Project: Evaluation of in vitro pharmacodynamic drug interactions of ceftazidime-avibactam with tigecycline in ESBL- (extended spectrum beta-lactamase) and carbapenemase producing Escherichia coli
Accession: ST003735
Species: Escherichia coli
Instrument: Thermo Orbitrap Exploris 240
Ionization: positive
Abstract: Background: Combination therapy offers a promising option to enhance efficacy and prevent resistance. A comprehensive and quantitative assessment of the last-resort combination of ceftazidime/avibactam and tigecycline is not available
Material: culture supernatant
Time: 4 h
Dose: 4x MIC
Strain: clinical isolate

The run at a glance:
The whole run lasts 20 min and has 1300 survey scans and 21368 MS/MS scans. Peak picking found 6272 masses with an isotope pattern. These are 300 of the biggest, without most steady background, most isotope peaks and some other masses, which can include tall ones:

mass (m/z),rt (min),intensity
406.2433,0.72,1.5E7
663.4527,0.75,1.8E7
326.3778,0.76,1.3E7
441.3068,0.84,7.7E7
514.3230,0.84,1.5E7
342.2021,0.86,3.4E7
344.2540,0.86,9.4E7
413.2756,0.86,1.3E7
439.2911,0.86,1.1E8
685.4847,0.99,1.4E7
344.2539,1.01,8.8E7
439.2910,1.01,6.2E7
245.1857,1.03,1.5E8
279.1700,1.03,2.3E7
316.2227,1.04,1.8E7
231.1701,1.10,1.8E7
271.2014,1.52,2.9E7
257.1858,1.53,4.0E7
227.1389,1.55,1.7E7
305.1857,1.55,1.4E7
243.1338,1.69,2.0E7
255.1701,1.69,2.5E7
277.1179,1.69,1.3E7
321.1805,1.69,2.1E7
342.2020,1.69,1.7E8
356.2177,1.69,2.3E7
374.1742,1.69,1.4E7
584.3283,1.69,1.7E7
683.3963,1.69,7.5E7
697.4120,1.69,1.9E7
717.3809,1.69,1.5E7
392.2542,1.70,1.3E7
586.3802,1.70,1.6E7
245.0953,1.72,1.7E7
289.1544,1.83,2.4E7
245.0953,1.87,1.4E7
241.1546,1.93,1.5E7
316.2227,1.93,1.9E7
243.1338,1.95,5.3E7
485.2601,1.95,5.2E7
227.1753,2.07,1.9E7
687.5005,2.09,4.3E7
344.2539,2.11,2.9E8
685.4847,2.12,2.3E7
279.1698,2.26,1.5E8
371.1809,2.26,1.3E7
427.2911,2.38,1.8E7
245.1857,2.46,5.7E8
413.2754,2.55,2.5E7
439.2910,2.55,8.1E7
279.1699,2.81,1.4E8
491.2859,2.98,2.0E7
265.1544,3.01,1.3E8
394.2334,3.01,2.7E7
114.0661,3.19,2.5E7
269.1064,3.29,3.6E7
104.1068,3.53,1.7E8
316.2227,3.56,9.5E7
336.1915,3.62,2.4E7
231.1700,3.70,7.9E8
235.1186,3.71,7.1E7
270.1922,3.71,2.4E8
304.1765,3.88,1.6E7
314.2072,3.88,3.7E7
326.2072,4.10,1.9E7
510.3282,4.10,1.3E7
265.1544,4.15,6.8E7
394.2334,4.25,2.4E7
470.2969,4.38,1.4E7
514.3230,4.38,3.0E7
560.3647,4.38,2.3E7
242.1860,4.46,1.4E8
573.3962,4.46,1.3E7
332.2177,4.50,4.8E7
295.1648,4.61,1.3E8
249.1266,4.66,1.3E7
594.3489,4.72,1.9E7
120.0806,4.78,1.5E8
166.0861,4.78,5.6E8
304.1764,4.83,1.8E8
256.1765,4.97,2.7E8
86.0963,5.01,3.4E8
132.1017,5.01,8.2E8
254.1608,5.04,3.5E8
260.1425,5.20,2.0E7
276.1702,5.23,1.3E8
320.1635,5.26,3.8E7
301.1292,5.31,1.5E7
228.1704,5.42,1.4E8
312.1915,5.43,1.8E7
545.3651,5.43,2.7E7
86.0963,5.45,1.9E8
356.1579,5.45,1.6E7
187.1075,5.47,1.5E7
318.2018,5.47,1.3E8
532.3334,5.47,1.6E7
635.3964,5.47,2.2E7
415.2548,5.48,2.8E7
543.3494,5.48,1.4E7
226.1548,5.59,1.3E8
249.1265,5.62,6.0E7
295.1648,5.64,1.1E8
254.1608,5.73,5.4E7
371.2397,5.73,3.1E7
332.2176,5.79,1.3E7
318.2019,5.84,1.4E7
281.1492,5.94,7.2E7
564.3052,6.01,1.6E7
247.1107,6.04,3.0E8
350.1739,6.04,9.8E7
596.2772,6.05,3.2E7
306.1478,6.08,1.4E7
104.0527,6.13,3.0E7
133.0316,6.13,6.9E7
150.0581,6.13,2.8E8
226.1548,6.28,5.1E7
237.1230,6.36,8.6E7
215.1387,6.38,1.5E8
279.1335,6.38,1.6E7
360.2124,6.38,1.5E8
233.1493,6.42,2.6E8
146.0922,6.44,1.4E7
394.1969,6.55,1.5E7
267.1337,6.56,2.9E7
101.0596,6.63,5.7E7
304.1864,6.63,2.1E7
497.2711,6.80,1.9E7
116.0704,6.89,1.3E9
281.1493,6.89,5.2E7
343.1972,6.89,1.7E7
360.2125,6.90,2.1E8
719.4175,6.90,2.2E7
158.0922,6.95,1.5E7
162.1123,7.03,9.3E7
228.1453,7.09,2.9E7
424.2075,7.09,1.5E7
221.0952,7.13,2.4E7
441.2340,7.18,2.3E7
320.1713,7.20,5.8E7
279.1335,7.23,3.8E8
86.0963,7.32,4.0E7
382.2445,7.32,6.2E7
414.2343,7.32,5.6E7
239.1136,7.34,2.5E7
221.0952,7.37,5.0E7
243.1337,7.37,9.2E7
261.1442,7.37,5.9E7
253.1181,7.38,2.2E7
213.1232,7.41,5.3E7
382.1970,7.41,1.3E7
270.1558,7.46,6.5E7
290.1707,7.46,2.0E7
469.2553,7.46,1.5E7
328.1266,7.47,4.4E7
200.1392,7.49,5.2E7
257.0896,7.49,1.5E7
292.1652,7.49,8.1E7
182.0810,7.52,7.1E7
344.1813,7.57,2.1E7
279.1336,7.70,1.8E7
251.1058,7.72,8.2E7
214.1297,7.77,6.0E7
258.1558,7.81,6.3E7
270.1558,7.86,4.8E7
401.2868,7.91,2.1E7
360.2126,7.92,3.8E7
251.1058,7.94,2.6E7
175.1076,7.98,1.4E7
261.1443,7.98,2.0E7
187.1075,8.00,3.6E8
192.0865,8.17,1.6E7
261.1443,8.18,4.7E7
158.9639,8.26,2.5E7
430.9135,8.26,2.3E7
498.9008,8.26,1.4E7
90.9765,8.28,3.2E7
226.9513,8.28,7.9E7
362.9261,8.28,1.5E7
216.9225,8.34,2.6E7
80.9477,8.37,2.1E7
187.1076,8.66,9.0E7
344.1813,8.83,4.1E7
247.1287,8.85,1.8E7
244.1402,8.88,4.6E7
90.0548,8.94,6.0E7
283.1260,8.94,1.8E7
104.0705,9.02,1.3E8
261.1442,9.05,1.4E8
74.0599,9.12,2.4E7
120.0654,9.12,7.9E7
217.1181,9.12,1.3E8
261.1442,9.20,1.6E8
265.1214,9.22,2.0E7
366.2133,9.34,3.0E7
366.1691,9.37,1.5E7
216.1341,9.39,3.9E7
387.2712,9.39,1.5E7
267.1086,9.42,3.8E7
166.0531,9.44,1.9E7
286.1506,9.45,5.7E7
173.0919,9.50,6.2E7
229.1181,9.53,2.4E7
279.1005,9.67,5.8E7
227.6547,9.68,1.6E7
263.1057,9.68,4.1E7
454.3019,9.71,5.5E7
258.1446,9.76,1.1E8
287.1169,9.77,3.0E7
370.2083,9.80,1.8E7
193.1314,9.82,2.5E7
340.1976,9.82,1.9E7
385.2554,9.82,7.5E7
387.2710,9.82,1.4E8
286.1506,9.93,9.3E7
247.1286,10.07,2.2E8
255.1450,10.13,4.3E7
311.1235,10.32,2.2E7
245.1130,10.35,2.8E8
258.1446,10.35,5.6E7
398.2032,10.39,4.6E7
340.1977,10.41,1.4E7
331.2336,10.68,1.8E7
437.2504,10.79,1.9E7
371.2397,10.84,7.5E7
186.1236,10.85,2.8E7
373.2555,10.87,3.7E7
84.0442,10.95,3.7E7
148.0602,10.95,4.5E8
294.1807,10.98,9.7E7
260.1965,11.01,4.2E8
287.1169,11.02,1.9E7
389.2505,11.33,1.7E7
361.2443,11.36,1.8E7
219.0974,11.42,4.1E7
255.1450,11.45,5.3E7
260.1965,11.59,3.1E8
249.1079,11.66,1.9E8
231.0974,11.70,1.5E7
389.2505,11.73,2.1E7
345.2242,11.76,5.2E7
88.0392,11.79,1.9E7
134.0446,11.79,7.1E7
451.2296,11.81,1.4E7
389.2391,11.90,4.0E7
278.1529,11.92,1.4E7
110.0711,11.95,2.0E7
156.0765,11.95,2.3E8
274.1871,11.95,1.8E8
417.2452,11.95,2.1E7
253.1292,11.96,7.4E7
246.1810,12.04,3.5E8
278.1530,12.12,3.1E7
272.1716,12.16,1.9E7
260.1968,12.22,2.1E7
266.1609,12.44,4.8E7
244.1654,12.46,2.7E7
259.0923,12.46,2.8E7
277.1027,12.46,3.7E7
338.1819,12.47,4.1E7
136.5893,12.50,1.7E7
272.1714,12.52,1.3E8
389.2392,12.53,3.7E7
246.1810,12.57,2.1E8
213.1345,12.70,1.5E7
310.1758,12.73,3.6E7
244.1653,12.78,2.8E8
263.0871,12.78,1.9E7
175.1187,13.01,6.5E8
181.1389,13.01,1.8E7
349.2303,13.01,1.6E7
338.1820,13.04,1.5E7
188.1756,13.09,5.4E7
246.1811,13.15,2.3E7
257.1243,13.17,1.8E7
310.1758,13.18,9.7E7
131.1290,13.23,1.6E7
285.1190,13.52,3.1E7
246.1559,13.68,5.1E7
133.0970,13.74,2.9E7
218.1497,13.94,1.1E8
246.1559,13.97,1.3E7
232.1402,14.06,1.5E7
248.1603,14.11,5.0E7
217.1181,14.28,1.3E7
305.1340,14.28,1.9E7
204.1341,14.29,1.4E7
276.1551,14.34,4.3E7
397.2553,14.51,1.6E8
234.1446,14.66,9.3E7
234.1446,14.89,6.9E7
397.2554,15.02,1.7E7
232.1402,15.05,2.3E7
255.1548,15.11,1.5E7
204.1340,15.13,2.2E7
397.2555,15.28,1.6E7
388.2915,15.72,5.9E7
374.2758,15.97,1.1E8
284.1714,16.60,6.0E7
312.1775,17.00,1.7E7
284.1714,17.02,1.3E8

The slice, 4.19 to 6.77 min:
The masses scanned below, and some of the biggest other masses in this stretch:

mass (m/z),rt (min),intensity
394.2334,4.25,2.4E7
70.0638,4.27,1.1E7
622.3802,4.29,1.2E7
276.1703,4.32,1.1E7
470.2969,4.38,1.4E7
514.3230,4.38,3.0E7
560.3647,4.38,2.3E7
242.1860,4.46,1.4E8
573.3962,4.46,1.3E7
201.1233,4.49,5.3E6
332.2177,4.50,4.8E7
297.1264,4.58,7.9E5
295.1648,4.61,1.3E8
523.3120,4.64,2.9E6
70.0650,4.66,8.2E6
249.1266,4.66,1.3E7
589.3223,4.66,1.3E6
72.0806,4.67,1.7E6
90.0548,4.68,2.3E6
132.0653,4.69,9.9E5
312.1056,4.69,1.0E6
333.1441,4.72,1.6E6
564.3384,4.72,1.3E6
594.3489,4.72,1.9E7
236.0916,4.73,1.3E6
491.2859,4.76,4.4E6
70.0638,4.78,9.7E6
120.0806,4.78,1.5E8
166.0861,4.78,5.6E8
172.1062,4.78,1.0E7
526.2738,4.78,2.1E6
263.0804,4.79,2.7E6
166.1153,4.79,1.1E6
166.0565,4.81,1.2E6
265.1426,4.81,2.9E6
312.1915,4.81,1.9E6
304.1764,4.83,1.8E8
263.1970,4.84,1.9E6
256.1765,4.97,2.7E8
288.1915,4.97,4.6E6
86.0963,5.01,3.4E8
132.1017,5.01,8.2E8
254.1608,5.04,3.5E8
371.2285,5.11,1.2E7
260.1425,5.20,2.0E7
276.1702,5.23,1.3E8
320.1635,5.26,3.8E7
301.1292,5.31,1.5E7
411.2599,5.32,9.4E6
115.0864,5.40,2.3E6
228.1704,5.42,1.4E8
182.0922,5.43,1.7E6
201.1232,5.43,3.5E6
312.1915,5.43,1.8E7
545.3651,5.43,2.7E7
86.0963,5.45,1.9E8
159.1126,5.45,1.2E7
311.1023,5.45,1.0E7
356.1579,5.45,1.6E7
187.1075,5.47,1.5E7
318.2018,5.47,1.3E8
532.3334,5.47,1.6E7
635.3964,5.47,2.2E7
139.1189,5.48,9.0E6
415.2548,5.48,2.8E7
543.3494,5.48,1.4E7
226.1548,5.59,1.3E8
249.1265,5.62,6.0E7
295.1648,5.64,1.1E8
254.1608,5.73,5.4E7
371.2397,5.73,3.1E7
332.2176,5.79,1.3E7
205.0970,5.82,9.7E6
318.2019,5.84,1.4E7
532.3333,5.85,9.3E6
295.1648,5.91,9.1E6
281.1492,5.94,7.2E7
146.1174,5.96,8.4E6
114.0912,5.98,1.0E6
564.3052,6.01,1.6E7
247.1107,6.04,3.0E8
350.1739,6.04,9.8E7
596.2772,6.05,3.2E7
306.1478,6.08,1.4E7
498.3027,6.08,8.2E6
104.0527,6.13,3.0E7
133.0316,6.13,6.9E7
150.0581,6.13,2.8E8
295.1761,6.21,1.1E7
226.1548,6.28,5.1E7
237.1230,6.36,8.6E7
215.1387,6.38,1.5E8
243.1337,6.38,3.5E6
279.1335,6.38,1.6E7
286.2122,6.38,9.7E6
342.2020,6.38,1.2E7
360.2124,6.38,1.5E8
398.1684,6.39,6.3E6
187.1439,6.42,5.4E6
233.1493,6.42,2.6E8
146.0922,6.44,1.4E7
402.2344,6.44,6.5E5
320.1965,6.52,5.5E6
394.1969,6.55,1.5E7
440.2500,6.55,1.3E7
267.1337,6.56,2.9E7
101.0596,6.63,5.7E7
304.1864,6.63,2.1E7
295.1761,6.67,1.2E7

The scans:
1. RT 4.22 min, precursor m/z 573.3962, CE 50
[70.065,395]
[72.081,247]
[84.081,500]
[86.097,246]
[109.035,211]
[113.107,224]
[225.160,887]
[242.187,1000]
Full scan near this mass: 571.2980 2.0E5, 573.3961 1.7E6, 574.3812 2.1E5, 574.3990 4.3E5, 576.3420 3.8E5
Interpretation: Fragments with one fitting formula: 86.097 C5H12N+, 84.081 C5H10N+, 72.081 C4H10N+, 70.065 C4H8N+. Commonly read as 86.097 (leucine or isoleucine immonium), 84.081 (lysine or pipecolate immonium), 70.065 (proline immonium), though other structures fit. Formula: undetermined. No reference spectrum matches.

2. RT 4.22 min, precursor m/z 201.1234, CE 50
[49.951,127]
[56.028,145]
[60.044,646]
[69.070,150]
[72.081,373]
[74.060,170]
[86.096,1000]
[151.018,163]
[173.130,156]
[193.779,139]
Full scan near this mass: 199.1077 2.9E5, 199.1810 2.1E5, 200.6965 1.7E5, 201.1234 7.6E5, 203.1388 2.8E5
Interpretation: Ion formula probably C9H17N2O3+.
Peak assignments: 60.044: C2H6NO+; 69.070: C5H9+; 72.081: C4H10N+; 74.060: C3H8NO+; 86.096: C5H12N+
Chance of each structure: CC(C)CC1N=C(O)C(CO)N=C1O as [M+H]+ 13%; Ser-Ile, CCC(C)C(NC(=O)C(N)CO)C(=O)O as [M+H-H2O]+ 4%; Cyclo-(Ile-Ser), CCC(C)C1NC(=O)C(CO)NC1=O as [M+H]+ 4%; other 79%

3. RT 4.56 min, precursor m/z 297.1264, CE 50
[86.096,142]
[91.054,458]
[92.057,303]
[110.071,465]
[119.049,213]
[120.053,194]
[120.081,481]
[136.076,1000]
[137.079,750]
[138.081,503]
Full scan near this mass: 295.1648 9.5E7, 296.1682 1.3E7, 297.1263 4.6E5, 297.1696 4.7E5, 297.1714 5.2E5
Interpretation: Ion C14H21N2O3S+, likely [M+H]+ of C14H20N2O3S; structure open. This spectrum alone may not be enough to confirm it. The spectrum may be mixed.
Peak assignments: 86.096: C5H12N+; 91.054: C7H7+; 119.049: C8H7O+; 120.081: C8H10N+; 136.076: C8H10NO+
Chance of each structure for C14H20N2O3S [M+H]+: H-Phe-Met-OH, CSCCC(NC(=O)C(N)Cc1ccccc1)C(=O)O 48%; other 52%

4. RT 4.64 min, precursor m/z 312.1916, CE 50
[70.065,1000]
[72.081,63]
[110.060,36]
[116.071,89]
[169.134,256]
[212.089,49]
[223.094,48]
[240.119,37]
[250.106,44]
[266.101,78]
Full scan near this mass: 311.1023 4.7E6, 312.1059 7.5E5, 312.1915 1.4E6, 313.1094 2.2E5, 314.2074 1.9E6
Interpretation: [M+H]+ of C15H25N3O4; a weak lead is Pro-Val-Pro, CC(C)C(NC(=O)C1CCCN1)C(=O)N1CCCC1C(=O)O or something close to it.
Peak assignments: 70.065: C4H8N+; 72.081: C4H10N+; 116.071: C5H10NO2+; 169.134: C9H17N2O+

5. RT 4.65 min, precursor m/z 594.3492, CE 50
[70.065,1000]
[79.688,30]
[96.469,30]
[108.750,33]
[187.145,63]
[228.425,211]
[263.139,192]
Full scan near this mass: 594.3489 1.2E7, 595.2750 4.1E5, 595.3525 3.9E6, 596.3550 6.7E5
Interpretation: Ion formula probably C29H48N5O8+.
Peak assignments: 70.065: C4H8N+; 187.145: C9H19N2O2+; 263.139: C14H19N2O3+

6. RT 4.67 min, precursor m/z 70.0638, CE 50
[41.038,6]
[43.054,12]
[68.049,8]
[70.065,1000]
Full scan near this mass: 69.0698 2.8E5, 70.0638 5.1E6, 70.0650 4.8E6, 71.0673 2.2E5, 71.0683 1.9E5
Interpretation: Ion formula probably C4H8N+.
Peak assignments: 41.038: C3H5+ (loss of CH3N); 43.054: C3H7+ (loss of HCN); 70.065: precursor

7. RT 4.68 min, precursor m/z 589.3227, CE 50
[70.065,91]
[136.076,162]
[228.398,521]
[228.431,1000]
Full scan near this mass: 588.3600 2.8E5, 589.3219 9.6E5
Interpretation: Ion formula C30H45N4O8+; adduct and structure open. Another ion of the same compound would help confirm this. Much of the strong signal is not assigned to this ion.

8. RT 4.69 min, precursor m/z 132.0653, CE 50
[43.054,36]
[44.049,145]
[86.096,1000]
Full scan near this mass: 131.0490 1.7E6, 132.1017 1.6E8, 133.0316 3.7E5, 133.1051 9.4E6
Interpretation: Ion C5H10NO3+, likely [M+H]+ of C5H9NO3; structure open. Much of the strong signal is not assigned to this ion. The spectrum may be mixed.

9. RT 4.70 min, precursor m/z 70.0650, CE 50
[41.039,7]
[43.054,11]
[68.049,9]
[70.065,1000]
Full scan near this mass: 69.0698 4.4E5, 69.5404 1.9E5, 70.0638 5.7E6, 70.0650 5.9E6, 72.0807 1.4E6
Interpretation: Ion formula C4H8N+; adduct and structure open.
Peak assignments: 41.039: C3H5+ (loss of CH3N); 43.054: C3H7+ (loss of HCN); 70.065: precursor

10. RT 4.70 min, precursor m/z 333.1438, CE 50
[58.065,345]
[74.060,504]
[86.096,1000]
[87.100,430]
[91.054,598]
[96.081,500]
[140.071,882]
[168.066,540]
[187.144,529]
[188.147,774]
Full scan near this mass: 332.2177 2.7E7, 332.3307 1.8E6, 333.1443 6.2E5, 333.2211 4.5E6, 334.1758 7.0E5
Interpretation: Fragments with one fitting formula: 168.066 C8H10NO3+, 140.071 C7H10NO2+, 96.081 C6H10N+, 91.054 C7H7+, 86.096 C5H12N+, 74.060 C3H8NO+, 58.065 C3H8N+. Commonly read as 91.054 (benzyl or tropylium), 86.096 (leucine or isoleucine immonium), though other structures fit. Formula: undetermined. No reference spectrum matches. The spectrum may be mixed.

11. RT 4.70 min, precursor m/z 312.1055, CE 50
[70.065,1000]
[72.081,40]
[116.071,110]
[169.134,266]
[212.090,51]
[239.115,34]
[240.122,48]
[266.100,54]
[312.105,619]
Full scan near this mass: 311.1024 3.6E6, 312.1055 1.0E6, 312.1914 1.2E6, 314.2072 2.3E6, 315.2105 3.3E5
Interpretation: Ion C17H15N2O4+, likely [M+H]+ of C17H14N2O4; structure open. What was isolated is the M+1 isotope of that ion. The spectrum may be mixed.

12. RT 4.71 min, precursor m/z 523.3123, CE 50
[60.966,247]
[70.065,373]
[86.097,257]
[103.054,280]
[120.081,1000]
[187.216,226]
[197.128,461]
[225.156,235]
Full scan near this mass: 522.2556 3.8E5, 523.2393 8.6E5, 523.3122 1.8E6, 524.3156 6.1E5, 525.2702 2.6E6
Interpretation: Fragments with one fitting formula: 120.081 C8H10N+, 103.054 C8H7+, 86.097 C5H12N+, 70.065 C4H8N+. Commonly read as 120.081 (phenylalanine immonium), 86.097 (leucine or isoleucine immonium), 70.065 (proline immonium), though other structures fit. Tentative formulas, best first: C26H43N4O7+ 0.18. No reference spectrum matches.

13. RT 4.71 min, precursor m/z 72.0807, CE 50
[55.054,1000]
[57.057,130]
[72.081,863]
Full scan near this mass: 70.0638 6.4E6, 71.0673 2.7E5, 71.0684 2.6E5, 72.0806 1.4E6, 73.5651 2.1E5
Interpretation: Ion formula C4H10N+; adduct and structure open. May be an in-source fragment.
Peak assignments: 55.054: C4H7+ (loss of NH3); 72.081: precursor

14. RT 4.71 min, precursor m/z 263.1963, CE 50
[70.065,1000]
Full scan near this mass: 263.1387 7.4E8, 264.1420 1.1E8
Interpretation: Ion formula C12H27N2O4+; adduct and structure open. Another ion of the same compound would help confirm this. The spectrum may be mixed.
Peak assignments: 70.065: C4H8N+

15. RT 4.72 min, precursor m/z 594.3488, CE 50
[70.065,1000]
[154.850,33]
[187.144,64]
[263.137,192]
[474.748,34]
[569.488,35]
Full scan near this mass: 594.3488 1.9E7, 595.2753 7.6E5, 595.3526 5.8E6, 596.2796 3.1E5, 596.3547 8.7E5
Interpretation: Ion formula probably C29H48N5O8+.
Peak assignments: 70.065: C4H8N+; 187.144: C9H19N2O2+; 263.137: C12H17N5O2+•

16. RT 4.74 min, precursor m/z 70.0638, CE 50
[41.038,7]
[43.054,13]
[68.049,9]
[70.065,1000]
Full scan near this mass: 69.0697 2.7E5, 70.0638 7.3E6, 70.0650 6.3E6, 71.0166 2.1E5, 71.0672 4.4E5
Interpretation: Ion formula probably C4H8N+.
Peak assignments: 41.038: C3H5+ (loss of CH3N); 43.054: C3H7+ (loss of HCN); 70.065: precursor

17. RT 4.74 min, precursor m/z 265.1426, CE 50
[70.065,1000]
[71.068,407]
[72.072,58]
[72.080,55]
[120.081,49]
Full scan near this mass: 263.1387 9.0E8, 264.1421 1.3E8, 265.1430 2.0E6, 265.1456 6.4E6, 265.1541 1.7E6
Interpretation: Fragments with one fitting formula: 72.080 C4H10N+, 70.065 C4H8N+. Commonly read as 70.065 (proline immonium), though other structures fit. Formula: undetermined. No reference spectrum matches.

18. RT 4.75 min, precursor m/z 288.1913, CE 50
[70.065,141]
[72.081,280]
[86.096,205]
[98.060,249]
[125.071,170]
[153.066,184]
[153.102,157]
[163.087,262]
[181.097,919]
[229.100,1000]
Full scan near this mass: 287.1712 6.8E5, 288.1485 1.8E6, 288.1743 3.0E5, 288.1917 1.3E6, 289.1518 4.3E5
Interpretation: Ion formula C13H26N3O4+; adduct and structure open. This scan alone may not settle the call. Much of the strong signal is not assigned to this ion. The spectrum may be mixed.

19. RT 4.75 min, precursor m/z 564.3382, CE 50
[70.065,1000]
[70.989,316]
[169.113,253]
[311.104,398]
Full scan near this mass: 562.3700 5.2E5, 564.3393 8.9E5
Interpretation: Ion C26H47N5NaO7+, likely [M+Na]+ of C26H47N5O7; structure open. Another ion of the same compound would help confirm this.
Peak assignments: 70.065: C4H8N+

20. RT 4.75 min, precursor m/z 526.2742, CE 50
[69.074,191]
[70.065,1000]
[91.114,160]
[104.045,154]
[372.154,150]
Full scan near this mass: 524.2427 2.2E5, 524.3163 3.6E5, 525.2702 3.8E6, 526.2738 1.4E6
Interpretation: Ion formula probably C28H37N4O6+. What was isolated is the M+1 isotope of that ion.

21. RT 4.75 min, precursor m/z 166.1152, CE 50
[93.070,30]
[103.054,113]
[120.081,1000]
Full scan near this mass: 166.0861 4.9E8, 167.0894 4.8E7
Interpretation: Formula: undetermined. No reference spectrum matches. The spectrum may be mixed.

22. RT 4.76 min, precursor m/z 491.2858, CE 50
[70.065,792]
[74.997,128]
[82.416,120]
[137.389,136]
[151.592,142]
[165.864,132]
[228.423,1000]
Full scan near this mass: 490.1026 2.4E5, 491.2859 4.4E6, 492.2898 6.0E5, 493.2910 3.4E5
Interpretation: Ion formula C25H39N4O6+; adduct and structure open. This scan alone may not settle the call. Much of the strong signal is not assigned to this ion.

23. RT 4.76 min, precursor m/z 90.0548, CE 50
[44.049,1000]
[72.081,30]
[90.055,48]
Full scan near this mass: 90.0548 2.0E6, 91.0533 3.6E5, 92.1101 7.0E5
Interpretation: [M+H]+ of C3H7NO2; best candidate, uncertain: Alanine, CC(N)C(=O)O.
Peak assignments: 44.049: C2H6N+ (loss of CH2O2); 90.055: precursor
Chance of each structure for C3H7NO2 [M+H]+: Alanine, CC(N)C(=O)O 51%; Sarcosine, CNCC(=O)O 13%; other 36%

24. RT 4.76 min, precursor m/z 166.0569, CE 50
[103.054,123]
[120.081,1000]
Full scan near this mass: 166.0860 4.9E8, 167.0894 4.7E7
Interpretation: Fragments with one fitting formula: 120.081 C8H10N+, 103.054 C8H7+. Commonly read as 120.081 (phenylalanine immonium), though other structures fit. Formula: undetermined. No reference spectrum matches. The spectrum may be mixed.

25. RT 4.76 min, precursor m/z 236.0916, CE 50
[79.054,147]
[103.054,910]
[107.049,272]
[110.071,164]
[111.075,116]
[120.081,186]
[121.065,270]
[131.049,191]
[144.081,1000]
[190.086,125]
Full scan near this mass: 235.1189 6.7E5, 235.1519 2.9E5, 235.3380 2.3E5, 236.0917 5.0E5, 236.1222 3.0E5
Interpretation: Ion C12H14NO4+, likely [M+H]+ of C12H13NO4; structure open.
Peak assignments: 79.054: C6H7+; 103.054: C8H7+; 107.049: C7H7O+; 120.081: C8H10N+; 121.065: C8H9O+; 131.049: C9H7O+; 144.081: C10H10N+ (loss of C2H4O4); 190.086: C11H12NO2+ (loss of CH2O2)
Chance of each structure for C12H13NO4 [M+H]+: CC(=NC(Cc1ccccc1)C(=O)O)C(=O)O (in silico) 9%; 2-(2-carboxyethylideneamino)-3-phenylpropanoic acid, O=C(O)CC=NC(Cc1ccccc1)C(=O)O 4%; 2-(2-oxopropanoylamino)-3-phenylpropanoic acid, CC(=O)C(=O)NC(Cc1ccccc1)C(=O)O 3%; other 84%

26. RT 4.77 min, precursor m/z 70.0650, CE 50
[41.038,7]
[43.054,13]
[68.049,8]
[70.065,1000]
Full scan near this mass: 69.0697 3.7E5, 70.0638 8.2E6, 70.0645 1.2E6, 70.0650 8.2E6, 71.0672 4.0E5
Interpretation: Ion formula C4H8N+; adduct and structure open. The spectrum may be mixed.
Peak assignments: 41.038: C3H5+ (loss of CH3N); 43.054: C3H7+ (loss of HCN); 70.065: precursor

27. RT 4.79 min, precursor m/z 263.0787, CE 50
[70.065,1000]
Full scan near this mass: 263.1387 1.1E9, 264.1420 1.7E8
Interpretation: Ion formula C11H16KN2O3+; adduct and structure open. Another ion of the same compound would help confirm this.
Peak assignments: 70.065: C4H8N+

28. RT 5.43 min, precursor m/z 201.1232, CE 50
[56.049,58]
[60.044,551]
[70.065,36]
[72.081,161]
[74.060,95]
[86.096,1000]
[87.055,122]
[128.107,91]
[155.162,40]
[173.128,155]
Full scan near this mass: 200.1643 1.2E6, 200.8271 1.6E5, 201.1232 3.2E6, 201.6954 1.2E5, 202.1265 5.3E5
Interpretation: Ion formula C9H17N2O3+; adduct and structure open. Likely class: Carboxylic acids and derivatives.
Peak assignments: 56.049: C3H6N+; 60.044: C2H6NO+; 72.081: C4H10N+; 74.060: C3H8NO+; 86.096: C5H12N+; 87.055: C3H7N2O+; 128.107: C7H14NO+ (loss of C2H3NO2); 173.128: C8H17N2O2+ (loss of CO)

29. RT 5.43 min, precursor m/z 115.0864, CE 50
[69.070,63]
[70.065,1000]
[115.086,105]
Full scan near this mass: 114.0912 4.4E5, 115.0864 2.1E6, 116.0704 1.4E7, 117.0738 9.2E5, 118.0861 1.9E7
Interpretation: Ion formula C5H11N2O+; adduct and structure open. May be an in-source fragment.
Peak assignments: 70.065: C4H8N+ (loss of CH3NO); 115.086: precursor

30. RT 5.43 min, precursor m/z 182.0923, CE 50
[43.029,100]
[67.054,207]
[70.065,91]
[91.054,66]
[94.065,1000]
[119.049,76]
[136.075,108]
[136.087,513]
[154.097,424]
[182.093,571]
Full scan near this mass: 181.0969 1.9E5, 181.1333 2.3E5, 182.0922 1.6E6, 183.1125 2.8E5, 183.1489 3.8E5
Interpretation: Ion C8H12N3O2+, likely [M+H]+ of C8H11N3O2; structure open. Likely class: Diazines.
Peak assignments: 67.054: C5H7+; 70.065: C4H8N+; 91.054: C7H7+ (loss of CH5N3O2); 94.065: C6H8N+ (loss of C2H4N2O2); 136.087: C7H10N3+ (loss of CH2O2); 154.097: C7H12N3O+ (loss of CO); 182.093: precursor
Chance of each structure for C8H11N3O2 [M+H]+: 2-amino-6-propan-2-ylpyrimidine-4-carboxylic acid, CC(C)c1cc(C(=O)O)nc(N)n1 31%; CCCc1cc(C(=O)O)nc(N)n1 (in silico) 5%; other 64%

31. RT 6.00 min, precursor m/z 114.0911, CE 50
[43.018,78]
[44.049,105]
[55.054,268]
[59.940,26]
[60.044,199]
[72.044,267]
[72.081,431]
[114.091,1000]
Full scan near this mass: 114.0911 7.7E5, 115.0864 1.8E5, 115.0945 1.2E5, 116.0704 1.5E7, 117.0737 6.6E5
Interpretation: Ion formula C6H12NO+; adduct and structure open.
Peak assignments: 43.018: C2H3O+ (loss of C4H9N); 44.049: C2H6N+ (loss of C4H6O); 55.054: C4H7+ (loss of C2H5NO); 60.044: C2H6NO+ (loss of C4H6); 72.044: C3H6NO+ (loss of C3H6); 72.081: C4H10N+ (loss of C2H2O); 114.091: precursor

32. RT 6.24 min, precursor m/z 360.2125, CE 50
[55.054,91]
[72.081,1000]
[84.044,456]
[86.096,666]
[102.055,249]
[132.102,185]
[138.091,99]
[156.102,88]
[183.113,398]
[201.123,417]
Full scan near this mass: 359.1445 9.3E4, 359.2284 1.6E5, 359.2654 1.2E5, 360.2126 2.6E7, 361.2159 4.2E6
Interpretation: [M+H]+ of C16H29N3O6; a weak lead is Glu-Val-Leu, CC(C)CC(NC(=O)C(NC(=O)C(N)CCC(=O)O)C(C)C)C(=O)O or something close to it.
Peak assignments: 55.054: C4H7+; 72.081: C4H10N+; 84.044: C4H6NO+; 86.096: C5H12N+; 102.055: C4H8NO2+; 132.102: C6H14NO2+; 138.091: C8H12NO+; 156.102: C8H14NO2+; 183.113: C9H15N2O2+; 201.123: C9H17N2O3+

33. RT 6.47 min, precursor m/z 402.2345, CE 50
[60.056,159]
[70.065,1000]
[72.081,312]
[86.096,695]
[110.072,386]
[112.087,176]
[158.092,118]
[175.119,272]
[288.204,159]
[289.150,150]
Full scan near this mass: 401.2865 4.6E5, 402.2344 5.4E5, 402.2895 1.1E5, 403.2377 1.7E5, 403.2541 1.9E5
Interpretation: Ion C17H32N5O6+, likely [M+H]+ of C17H31N5O6; structure open. This spectrum alone may not be enough to confirm it.
Peak assignments: 70.065: C4H8N+; 72.081: C4H10N+; 86.096: C5H12N+; 110.072: C5H8N3+; 112.087: C5H10N3+; 158.092: C6H12N3O2+; 175.119: C6H15N4O2+; 289.150: C11H21N4O5+
Chance of each structure for C17H31N5O6 [M+H]+: CCC(C)C(NC(=O)C(C)NC(=O)C(N)CCC(N)=O)C(=O)NC(C)C(=O)O (in silico) 13%; other 87%

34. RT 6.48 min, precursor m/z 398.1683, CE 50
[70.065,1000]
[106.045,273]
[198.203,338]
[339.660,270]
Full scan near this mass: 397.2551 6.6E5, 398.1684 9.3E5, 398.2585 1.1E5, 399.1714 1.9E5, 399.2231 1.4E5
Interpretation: This mass peaks at the same time as that of scan 32, and together they fit one molecule, C16H29N3O6, as [M+H]+ there and [M+K]+ here. From this scan alone: Ion formula C19H25N3NaO5+; adduct and structure open. Another ion of the same compound would help confirm this.
Peak assignments: 70.065: C4H8N+

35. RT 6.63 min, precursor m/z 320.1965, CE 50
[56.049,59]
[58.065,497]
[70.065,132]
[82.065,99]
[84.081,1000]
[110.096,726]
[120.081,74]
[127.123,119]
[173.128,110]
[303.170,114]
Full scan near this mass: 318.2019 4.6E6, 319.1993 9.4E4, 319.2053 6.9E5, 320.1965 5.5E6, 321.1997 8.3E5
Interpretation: Ion C17H26N3O3+, likely [M+H]+ of C17H25N3O3; structure open.
Peak assignments: 56.049: C3H6N+; 58.065: C3H8N+; 70.065: C4H8N+; 82.065: C5H8N+; 84.081: C5H10N+; 110.096: C7H12N+; 120.081: C8H10N+; 127.123: C7H15N2+; 173.128: C8H17N2O2+; 303.170: C17H23N2O3+ (loss of NH3)

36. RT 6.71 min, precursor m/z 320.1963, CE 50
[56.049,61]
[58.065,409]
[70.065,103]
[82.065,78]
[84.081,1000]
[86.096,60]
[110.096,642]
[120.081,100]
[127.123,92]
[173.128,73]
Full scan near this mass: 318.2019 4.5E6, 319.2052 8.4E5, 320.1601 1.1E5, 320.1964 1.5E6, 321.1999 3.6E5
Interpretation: Ion C17H26N3O3+, likely [M+H]+ of C17H25N3O3; structure open.
Peak assignments: 56.049: C3H6N+; 58.065: C3H8N+; 70.065: C4H8N+; 82.065: C5H8N+; 84.081: C5H10N+; 86.096: C5H12N+; 110.096: C7H12N+; 120.081: C8H10N+; 127.123: C7H15N2+; 173.128: C8H17N2O2+

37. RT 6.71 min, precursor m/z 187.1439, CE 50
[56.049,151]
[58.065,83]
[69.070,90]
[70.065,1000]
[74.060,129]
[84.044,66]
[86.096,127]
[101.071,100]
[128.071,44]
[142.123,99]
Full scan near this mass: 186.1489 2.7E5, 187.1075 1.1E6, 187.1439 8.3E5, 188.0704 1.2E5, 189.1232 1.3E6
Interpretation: Ion formula C9H19N2O2+; adduct and structure open. May be an in-source fragment.
Peak assignments: 56.049: C3H6N+; 58.065: C3H8N+; 69.070: C5H9+; 70.065: C4H8N+; 74.060: C3H8NO+; 84.044: C4H6NO+; 86.096: C5H12N+; 101.071: C4H9N2O+ (loss of C5H10O); 128.071: C6H10NO2+ (loss of C3H9N); 142.123: C8H16NO+ (loss of CH3NO)

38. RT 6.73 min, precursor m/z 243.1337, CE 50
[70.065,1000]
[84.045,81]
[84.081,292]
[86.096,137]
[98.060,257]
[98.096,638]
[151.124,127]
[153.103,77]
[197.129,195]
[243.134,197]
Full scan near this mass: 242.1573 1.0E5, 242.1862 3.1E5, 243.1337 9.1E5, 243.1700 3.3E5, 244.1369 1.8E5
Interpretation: Ion C11H19N2O4+, likely [M+H]+ of C11H18N2O4; structure open.
Peak assignments: 70.065: C4H8N+; 84.045: C4H6NO+; 84.081: C5H10N+; 86.096: C5H12N+; 98.060: C5H8NO+; 98.096: C6H12N+; 151.124: C9H15N2+ (loss of C2H4O4); 153.103: C8H13N2O+ (loss of C3H6O3); 197.129: C10H17N2O2+ (loss of CH2O2); 243.134: precursor

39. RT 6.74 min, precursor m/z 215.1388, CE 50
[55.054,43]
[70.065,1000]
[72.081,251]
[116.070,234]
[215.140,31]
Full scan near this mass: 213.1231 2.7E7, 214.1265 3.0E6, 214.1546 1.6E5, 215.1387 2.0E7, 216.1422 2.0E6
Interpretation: Level 2: H-Pro-Val-OH | C10H18N2O3 | [M+H]+ | CC(C)C(NC(=O)C1CCCN1)C(=O)O.
Peak assignments: 55.054: C4H7+; 70.065: C4H8N+ pyrrolinium (proline/pyrrolidine immonium); 72.081: C4H10N+ valine immonium; 116.070: C5H10NO2+ (*NC(C(=O)O)C(C)C); 215.140: precursor

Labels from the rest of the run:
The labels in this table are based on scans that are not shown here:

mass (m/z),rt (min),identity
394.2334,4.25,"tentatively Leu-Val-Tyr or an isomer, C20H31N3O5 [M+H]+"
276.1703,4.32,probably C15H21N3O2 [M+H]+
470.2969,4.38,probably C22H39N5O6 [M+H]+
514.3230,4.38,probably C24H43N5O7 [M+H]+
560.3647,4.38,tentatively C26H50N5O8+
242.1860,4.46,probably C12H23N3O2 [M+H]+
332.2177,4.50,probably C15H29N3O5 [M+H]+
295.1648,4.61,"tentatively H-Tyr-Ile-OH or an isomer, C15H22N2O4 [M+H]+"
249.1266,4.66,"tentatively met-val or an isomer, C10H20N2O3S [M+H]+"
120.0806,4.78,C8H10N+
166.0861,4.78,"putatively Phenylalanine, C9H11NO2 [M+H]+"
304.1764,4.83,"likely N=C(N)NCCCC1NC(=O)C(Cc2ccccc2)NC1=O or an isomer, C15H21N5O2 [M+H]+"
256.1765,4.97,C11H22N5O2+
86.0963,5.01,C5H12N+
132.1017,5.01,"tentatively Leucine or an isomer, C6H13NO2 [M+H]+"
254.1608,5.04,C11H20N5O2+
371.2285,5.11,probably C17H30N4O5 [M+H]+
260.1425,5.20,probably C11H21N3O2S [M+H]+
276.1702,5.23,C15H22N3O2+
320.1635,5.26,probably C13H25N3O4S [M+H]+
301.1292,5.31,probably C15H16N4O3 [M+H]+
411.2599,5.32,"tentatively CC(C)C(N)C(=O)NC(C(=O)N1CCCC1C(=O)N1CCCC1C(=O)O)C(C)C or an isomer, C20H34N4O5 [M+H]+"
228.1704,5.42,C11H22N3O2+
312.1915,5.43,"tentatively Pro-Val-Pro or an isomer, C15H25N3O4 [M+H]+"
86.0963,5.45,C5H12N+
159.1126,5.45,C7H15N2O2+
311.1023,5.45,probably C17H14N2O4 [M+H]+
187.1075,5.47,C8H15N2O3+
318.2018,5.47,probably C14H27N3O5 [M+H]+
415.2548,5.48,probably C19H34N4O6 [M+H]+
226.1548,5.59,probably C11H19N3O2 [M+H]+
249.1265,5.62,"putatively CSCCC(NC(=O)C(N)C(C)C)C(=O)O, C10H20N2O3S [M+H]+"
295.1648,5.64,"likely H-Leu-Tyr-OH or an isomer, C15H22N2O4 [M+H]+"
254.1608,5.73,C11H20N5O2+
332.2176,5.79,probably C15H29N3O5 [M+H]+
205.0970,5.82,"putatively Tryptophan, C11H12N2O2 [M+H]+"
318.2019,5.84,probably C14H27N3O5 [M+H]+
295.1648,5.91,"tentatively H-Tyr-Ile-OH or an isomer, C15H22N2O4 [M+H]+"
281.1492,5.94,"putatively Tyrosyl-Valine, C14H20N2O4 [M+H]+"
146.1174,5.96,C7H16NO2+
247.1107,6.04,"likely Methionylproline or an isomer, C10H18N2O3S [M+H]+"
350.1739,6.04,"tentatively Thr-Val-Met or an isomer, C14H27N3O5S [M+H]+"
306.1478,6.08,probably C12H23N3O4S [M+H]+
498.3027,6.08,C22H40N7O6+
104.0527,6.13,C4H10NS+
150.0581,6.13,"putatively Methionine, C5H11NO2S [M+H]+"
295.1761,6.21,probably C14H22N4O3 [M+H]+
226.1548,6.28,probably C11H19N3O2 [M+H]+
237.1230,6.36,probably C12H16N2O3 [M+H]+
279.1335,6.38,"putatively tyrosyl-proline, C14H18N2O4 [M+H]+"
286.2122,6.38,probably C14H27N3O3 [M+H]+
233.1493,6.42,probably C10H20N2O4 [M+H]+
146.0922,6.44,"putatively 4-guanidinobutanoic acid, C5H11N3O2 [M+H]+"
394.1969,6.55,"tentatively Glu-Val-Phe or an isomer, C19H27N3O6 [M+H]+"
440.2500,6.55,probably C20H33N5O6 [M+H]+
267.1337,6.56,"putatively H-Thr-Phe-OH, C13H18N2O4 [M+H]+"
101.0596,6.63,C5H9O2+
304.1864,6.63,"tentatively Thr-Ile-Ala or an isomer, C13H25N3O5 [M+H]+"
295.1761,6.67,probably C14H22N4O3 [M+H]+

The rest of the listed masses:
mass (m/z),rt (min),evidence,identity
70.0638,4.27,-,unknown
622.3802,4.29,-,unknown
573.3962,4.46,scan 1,unknown
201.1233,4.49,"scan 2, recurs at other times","tentatively C9H17N2O3+ (perhaps background, or a peak's tail)"
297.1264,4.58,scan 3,probably C14H20N2O3S [M+H]+ (the spectrum may be mixed)
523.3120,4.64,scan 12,unknown
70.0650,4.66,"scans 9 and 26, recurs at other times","C4H8N+ (perhaps background, or a peak's tail)"
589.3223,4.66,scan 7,probably C30H45N4O8+ (the spectrum may be mixed)
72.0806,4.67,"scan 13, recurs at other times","C4H10N+ (perhaps background, or a peak's tail)"
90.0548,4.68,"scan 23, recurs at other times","tentatively Alanine, C3H7NO2 [M+H]+ (perhaps background, or a peak's tail)"
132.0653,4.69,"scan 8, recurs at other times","probably C5H9NO3 [M+H]+ (the spectrum may be mixed) (perhaps background, or a peak's tail)"
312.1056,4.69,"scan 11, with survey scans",probably an isotope peak of 311.1023
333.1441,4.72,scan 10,unknown
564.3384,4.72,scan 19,probably C26H47N5O7 [M+Na]+
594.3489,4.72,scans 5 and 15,tentatively C29H48N5O8+
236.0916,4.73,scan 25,probably C12H13NO4 [M+H]+
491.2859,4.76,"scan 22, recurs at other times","probably C25H39N4O6+ (the spectrum may be mixed) (perhaps background, or a peak's tail)"
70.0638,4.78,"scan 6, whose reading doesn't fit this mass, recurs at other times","unknown (perhaps background, or a peak's tail)"
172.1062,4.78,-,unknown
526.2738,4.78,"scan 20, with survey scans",probably an isotope peak of 525.2703
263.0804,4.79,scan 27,probably C11H16KN2O3+
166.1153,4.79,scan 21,unknown
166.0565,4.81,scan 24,unknown
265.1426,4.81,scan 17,unknown
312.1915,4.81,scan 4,"tentatively Pro-Val-Pro or an isomer, C15H25N3O4 [M+H]+"
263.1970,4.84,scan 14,probably C12H27N2O4+ (the spectrum may be mixed)
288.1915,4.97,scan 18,probably C13H26N3O4+ (the spectrum may be mixed)
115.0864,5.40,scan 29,C5H11N2O+
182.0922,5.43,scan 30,probably C8H11N3O2 [M+H]+
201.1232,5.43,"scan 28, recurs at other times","C9H17N2O3+ (perhaps background, or a peak's tail)"
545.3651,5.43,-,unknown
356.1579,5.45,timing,probably [M+K]+ of the molecule that gives 318.2018 (C14H27N3O5)
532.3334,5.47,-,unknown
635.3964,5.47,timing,probably [2M+H]+ of the molecule that gives 318.2018 (C14H27N3O5)
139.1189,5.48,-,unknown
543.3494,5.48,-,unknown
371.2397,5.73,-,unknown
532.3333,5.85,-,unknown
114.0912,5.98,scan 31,C6H12NO+
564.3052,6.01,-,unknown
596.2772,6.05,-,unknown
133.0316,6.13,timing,probably [M+H-NH3]+ of the molecule that gives 150.0581 (putatively Methionine)
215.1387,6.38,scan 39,"putatively H-Pro-Val-OH, C10H18N2O3 [M+H]+"
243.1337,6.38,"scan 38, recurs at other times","probably C11H18N2O4 [M+H]+ (perhaps background, or a peak's tail)"
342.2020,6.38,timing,probably [M+H-H2O]+ of the molecule that gives 360.2124 (tentatively Glu-Val-Leu or an isomer)
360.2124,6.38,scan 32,"tentatively Glu-Val-Leu or an isomer, C16H29N3O6 [M+H]+"
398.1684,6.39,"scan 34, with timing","probably C19H25N3NaO5+, though it may just be [M+K]+ of the molecule that gives 360.2124 (tentatively Glu-Val-Leu or an isomer)"
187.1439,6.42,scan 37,C9H19N2O2+
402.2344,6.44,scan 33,probably C17H31N5O6 [M+H]+
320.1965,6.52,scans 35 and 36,probably C17H25N3O3 [M+H]+

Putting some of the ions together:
- At 5.47 min, 3 masses probably come from one molecule, C14H27N3O5: 318.2018 [M+H]+, 356.1579 [M+K]+ and 635.3964 [2M+H]+.
- At 6.13 min, 2 masses probably come from one molecule, putatively Methionine (C5H11NO2S): 150.0581 [M+H]+ and 133.0316 [M+H-NH3]+.
- At 6.38 min, 2 masses probably come from one molecule, tentatively Glu-Val-Leu or an isomer (C16H29N3O6): 360.2124 [M+H]+ and 342.2020 [M+H-H2O]+.